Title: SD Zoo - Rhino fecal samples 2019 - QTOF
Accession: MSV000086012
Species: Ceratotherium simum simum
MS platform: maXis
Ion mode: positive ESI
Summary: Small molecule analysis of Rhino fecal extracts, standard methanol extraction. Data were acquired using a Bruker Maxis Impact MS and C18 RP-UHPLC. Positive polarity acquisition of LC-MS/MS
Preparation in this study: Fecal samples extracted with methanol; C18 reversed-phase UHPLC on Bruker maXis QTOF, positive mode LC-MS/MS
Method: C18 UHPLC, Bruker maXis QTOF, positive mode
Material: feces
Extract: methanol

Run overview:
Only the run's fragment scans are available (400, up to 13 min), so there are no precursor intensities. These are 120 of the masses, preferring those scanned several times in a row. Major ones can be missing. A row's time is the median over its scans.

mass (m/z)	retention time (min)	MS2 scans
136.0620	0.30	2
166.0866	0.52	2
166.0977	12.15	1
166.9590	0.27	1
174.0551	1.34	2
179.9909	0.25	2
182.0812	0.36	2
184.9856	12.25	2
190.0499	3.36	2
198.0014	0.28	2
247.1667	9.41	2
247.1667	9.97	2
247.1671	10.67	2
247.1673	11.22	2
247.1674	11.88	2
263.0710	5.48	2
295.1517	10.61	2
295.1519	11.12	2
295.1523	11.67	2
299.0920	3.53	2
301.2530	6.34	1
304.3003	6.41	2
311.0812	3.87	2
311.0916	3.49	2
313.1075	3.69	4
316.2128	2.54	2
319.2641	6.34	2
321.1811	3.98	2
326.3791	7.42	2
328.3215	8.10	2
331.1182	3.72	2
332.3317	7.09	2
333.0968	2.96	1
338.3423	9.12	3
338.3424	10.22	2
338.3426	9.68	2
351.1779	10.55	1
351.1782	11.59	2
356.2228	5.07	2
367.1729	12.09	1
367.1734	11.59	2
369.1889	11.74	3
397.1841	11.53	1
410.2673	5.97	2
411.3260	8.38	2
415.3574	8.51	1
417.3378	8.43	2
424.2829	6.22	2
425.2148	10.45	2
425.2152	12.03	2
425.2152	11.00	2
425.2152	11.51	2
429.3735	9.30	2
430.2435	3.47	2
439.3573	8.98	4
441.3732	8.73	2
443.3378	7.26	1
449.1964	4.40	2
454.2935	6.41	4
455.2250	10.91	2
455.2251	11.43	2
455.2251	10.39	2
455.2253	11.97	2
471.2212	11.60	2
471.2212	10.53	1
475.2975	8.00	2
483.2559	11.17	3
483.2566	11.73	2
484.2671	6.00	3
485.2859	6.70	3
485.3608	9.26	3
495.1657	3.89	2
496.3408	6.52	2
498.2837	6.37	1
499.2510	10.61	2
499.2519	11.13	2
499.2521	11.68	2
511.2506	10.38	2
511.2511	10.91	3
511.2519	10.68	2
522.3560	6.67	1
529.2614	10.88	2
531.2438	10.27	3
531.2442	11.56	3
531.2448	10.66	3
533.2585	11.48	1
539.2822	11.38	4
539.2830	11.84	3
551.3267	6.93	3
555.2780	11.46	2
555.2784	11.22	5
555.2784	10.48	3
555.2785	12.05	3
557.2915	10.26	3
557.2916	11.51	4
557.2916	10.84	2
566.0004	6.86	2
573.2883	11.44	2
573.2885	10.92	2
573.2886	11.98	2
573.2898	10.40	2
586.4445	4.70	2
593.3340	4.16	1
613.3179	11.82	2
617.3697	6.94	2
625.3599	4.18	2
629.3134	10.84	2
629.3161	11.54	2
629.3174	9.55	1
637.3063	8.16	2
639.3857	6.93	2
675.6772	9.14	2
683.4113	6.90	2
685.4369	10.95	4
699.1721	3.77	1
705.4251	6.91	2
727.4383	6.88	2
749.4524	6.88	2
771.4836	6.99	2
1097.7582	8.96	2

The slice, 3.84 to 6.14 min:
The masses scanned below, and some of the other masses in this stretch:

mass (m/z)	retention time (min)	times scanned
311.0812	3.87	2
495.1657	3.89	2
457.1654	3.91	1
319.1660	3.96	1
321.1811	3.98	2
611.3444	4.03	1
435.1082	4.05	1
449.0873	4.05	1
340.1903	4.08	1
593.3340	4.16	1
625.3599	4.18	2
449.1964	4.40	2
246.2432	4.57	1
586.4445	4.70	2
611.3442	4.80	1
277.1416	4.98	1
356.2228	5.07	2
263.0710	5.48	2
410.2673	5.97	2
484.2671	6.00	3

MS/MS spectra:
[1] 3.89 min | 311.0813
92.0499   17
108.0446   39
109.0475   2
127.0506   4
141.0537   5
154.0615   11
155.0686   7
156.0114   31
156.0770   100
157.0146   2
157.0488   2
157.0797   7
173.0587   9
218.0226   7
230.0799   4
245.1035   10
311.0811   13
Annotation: Likely Sulfadimethoxine, COc1cc(NS(=O)(=O)c2ccc(N)cc2)nc(OC)n1 (C12H14N4O4S, [M+H]+). Confidence 0.79.
Peaks:
  311.0811 = precursor
  245.1035 = C12H13N4O2+
  218.0226 = C6H8N3O4S+ (piece *S(=O)(=O)Nc1cc(OC)nc(OC)n1)
  156.0770 = C6H10N3O2+ (piece *Nc1cc(OC)nc(OC)n1)
  156.0114 = C6H6NO2S+ (piece *S(=O)(=O)c1ccc(N)cc1)
  154.0615 = C6H8N3O2+ (piece *Nc1cc(OC)nc(OC)n1)
  108.0446 = C6H6NO+
  92.0499 = C6H6N+ (piece *c1ccc(N)cc1)
Structure candidates for C12H14N4O4S [M+H]+, most likely first:
  Sulfadimethoxine, COc1cc(NS(=O)(=O)c2ccc(N)cc2)nc(OC)n1 0.79
  sulphamoprine, COc1cc(OC)nc(NS(=O)(=O)c2ccc(N)cc2)n1 0.09
  Sulfadoxine, COc1ncnc(NS(=O)(=O)c2ccc(N)cc2)c1OC 0.05
  other 0.07

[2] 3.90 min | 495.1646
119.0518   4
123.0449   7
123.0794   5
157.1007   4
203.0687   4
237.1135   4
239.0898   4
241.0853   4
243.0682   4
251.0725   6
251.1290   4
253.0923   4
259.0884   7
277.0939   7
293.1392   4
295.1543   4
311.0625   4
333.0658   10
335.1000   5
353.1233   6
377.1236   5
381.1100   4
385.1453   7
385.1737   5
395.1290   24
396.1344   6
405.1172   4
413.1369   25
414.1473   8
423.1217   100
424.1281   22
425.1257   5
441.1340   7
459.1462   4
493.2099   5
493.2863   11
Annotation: Best ion formula, uncertain: C27H27O9+. Confidence 0.52.
Peaks:
  441.1340 = C27H21O6+
  423.1217 = C27H19O5+
  395.1290 = C26H19O4+
  385.1453 = C25H21O4+
  377.1236 = C19H21O8+
  353.1233 = C17H21O8+
  277.0939 = C11H17O8+
  251.1290 = C14H19O4+

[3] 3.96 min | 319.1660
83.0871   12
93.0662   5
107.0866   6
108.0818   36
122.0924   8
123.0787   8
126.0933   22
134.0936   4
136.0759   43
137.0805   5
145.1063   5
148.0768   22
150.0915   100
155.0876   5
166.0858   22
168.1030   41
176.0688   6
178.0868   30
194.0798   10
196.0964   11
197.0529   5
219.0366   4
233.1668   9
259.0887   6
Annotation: Best ion formula, uncertain: C17H23N2O4+. Confidence 0.72.
Peaks:
  196.0964 = C10H14NO3+
  178.0868 = C10H12NO2+
  168.1030 = C9H14NO2+
  166.0858 = C9H12NO2+
  150.0915 = C9H12NO+
  148.0768 = C9H10NO+
  136.0759 = C8H10NO+
  108.0818 = C7H10N+
  107.0866 = C8H11+
  93.0662 = C2H9N2O2+

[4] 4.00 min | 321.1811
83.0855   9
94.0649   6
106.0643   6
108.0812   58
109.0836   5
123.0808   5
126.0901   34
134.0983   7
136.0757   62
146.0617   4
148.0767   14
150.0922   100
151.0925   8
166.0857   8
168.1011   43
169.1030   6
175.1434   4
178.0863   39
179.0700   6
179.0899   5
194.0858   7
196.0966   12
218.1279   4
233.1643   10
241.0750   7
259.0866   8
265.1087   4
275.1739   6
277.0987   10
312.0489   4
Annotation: C17H25N2O4+; most likely C17H24N2O4 as [M+H]+. No structure assigned. Confidence 0.88.
Peaks:
  233.1643 = C14H21N2O+
  196.0966 = C10H14NO3+
  178.0863 = C10H12NO2+
  166.0857 = C9H12NO2+
  150.0922 = C9H12NO+
  148.0767 = C9H10NO+
  136.0757 = C8H10NO+
  123.0808 = C8H11O+
  108.0812 = C7H10N+
  94.0649 = C6H8N+
  83.0855 = C6H11+

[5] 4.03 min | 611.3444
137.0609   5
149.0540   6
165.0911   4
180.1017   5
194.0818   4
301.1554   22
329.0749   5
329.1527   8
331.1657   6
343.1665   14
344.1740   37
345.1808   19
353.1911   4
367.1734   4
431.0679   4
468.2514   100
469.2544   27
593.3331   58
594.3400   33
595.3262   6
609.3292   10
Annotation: C33H47N4O7+; most likely C33H46N4O7 as [M+H]+. No structure assigned. Confidence 0.96.
Peaks:
  594.3400 = C33H46N4O6+•
  593.3331 = C33H45N4O6+
  468.2514 = C26H34N3O5+
  345.1808 = C19H25N2O4+
  344.1740 = C19H24N2O4+•
  343.1665 = C19H23N2O4+
  331.1657 = C18H23N2O4+
  301.1554 = C17H21N2O3+
  194.0818 = C10H12NO3+
  180.1017 = C10H14NO2+
  165.0911 = C10H13O2+
Structure candidates for C33H46N4O7 [M+H]+, most likely first:
  CCC1C(C=C2NC(Cc3[nH]c(CC4NC(=O)C(C(C)O)=C4C)c(C)c3CCC(=O)O)=C(CCC(=O)O)C2C)NC(=O)C1C 0.06
  CC=C1C(O)NC(Cc2[nH]c(C=c3[nH]c(=C(O)C4NC(=O)C(C)C4CC)c(C)c3CCC(=O)O)c(CCC(=O)O)c2C)C1C 0.06
  other 0.88

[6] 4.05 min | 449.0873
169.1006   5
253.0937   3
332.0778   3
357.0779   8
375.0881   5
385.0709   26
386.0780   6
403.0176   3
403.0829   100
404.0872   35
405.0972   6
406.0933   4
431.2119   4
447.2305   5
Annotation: C24H17O9+; most likely C24H16O9 as [M+H]+. No structure assigned. Confidence 0.96.
Peaks:
  405.0972 = C23H17O7+
  403.0829 = C23H15O7+
  385.0709 = C23H13O6+
  375.0881 = C22H15O6+
  357.0779 = C22H13O5+
Structure candidates for C24H16O9 [M+H]+, most likely first:
  CC(C(=O)O)c1c(O)cc2c(c1C(=O)O)C1(OC(=O)c3ccccc31)c1ccc(O)cc1O2 0.04
  11-O-Demethyl-6-deoxypradinone I, Cc1cc2c(c(O)c1C(=O)O)-c1c(cc3c(c1O)C(=O)c1cc(O)cc(O)c1C3=O)CC2O 0.04
  CC(C(=O)O)c1ccc2c(c1C(=O)O)C(=O)OC21c2ccc(O)cc2Oc2cc(O)ccc21 0.04
  other 0.88

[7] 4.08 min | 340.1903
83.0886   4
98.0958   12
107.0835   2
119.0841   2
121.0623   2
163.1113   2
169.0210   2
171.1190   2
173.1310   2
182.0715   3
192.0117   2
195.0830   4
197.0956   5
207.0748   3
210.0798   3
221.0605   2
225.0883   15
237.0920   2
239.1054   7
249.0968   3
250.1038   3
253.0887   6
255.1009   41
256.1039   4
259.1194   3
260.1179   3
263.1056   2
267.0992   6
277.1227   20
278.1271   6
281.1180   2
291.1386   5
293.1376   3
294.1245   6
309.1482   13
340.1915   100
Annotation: The ion is C21H26NO3+. A better scan would help confirm this. Confidence 0.96.
Peaks:
  340.1915 = precursor
  309.1482 = C20H21O3+
  294.1245 = C19H18O3+•
  291.1386 = C20H19O2+
  281.1180 = C18H17O3+
  277.1227 = C19H17O2+
  255.1009 = C16H15O3+
  237.0920 = C16H13O2+
  197.0956 = C14H13O+
  163.1113 = C11H15O+
  98.0958 = C6H12N+

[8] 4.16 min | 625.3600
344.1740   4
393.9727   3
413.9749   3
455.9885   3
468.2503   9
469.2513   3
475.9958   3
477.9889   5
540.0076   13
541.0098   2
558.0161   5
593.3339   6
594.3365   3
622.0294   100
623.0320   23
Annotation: The ion is C34H49N4O7+. A better scan would help confirm this. Some main peaks are unassigned, so the spectrum may be mixed.

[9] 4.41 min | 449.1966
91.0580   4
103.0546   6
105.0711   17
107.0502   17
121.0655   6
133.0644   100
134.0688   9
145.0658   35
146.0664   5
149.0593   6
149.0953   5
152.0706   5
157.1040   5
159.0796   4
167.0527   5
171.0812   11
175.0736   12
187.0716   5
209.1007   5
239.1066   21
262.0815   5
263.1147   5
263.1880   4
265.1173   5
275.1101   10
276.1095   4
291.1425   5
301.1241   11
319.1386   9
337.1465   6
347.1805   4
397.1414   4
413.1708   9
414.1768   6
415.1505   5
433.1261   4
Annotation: C27H29O6+; most likely C27H28O6 as [M+H]+. No structure assigned. Confidence 0.85.
Peaks:
  301.1241 = C21H17O2+
  239.1066 = C16H15O2+
  171.0812 = C12H11O+
  149.0593 = C9H9O2+
  145.0658 = C10H9O+
  133.0644 = C9H9O+
  107.0502 = C7H7O+
  105.0711 = C8H9+
  103.0546 = C8H7+

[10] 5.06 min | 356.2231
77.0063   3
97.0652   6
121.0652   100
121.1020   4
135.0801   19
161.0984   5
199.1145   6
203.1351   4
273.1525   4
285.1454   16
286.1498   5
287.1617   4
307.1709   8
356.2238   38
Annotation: The ion is C22H30NO3+. Confidence 1.00.
Peaks:
  356.2238 = precursor
  307.1709 = C21H23O2+
  135.0801 = C9H11O+
  121.1020 = C9H13+
  97.0652 = C6H9O+

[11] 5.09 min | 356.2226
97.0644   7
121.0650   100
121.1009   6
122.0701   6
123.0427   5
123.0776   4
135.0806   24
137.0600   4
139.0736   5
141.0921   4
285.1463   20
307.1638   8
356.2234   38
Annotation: The ion is C22H30NO3+. Confidence 1.00.
Peaks:
  356.2234 = precursor
  141.0921 = C8H13O2+
  135.0806 = C9H11O+
  121.1009 = C9H13+
  97.0644 = C6H9O+

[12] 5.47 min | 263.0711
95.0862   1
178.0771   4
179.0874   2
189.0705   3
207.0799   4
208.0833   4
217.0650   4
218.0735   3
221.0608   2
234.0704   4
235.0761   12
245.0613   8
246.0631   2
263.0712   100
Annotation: The ion is C17H11O3+. Confidence 1.00.
Peaks:
  263.0712 = precursor
  245.0613 = C17H9O2+
  235.0761 = C16H11O2+
  221.0608 = C15H9O2+
  218.0735 = C16H10O+•
  217.0650 = C16H9O+
  207.0799 = C15H11O+
  189.0705 = C15H9+

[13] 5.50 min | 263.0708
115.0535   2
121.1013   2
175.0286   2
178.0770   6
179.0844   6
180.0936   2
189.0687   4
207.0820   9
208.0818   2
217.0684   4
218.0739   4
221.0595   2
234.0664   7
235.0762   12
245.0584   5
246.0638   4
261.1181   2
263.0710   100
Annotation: Neutral losses: CO to 235.0762, C2H2O to 221.0595.

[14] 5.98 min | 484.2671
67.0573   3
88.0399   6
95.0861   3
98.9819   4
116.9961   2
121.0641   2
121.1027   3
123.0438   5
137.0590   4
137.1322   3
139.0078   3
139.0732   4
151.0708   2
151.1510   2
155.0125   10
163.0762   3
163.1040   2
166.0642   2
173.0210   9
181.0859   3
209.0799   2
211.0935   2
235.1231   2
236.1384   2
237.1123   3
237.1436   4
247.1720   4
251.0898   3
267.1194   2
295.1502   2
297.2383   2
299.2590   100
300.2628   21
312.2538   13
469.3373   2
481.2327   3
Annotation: A weak lead: LPS 15:0, C21H42NO9P, [M+H]+. Confidence 0.58.
Peaks:
  312.2538 = C18H34NO3+
  299.2590 = C18H35O3+
  173.0210 = C3H10O6P+
  88.0399 = C3H6NO2+

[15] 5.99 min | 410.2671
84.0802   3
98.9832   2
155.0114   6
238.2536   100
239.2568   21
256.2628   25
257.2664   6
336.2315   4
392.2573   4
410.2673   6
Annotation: C19H41NO6P+; most likely C19H40NO6P as [M+H]+. No structure assigned. A better scan would help confirm this. Confidence 0.75.
Peaks:
  410.2673 = precursor
  392.2573 = C19H39NO5P+
  336.2315 = C16H35NO4P+
  238.2536 = C16H32N+
  155.0114 = C3H8O5P+

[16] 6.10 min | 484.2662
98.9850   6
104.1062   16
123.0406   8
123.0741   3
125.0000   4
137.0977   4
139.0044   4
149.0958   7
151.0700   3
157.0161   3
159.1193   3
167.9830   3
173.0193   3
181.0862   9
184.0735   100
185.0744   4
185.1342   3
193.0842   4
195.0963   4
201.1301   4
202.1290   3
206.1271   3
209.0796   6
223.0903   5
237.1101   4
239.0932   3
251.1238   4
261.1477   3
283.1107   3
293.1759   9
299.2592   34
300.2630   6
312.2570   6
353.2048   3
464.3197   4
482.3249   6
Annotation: A weak lead: LPS 15:0, C21H42NO9P, [M+H]+. Confidence 0.50.
Peaks:
  299.2592 = C18H35O3+
  184.0735 = C5H15NO4P+
  149.0958 = C10H13O+
  98.9850 = H4O4P+

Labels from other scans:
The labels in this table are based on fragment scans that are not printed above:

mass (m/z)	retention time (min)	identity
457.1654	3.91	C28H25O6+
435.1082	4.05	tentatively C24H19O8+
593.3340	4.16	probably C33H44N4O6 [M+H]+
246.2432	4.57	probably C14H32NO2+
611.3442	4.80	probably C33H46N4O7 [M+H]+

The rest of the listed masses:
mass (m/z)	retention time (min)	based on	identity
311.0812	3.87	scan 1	likely Sulfadimethoxine, C12H14N4O4S [M+H]+, often an added standard
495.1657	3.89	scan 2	tentatively C27H27O9+
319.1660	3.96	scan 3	tentatively C17H23N2O4+
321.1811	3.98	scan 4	probably C17H24N2O4 [M+H]+
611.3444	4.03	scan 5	probably C33H46N4O7 [M+H]+
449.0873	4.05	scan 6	probably C24H16O9 [M+H]+
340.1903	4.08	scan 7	probably C21H26NO3+
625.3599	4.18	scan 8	probably C34H49N4O7+ (the spectrum may be mixed)
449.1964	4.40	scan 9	probably C27H28O6 [M+H]+
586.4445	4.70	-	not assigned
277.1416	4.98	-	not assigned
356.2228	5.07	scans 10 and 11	C22H30NO3+
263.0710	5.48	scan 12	C17H11O3+
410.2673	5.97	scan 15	probably C19H40NO6P [M+H]+
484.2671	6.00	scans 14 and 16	tentatively LPS 15:0, C21H42NO9P [M+H]+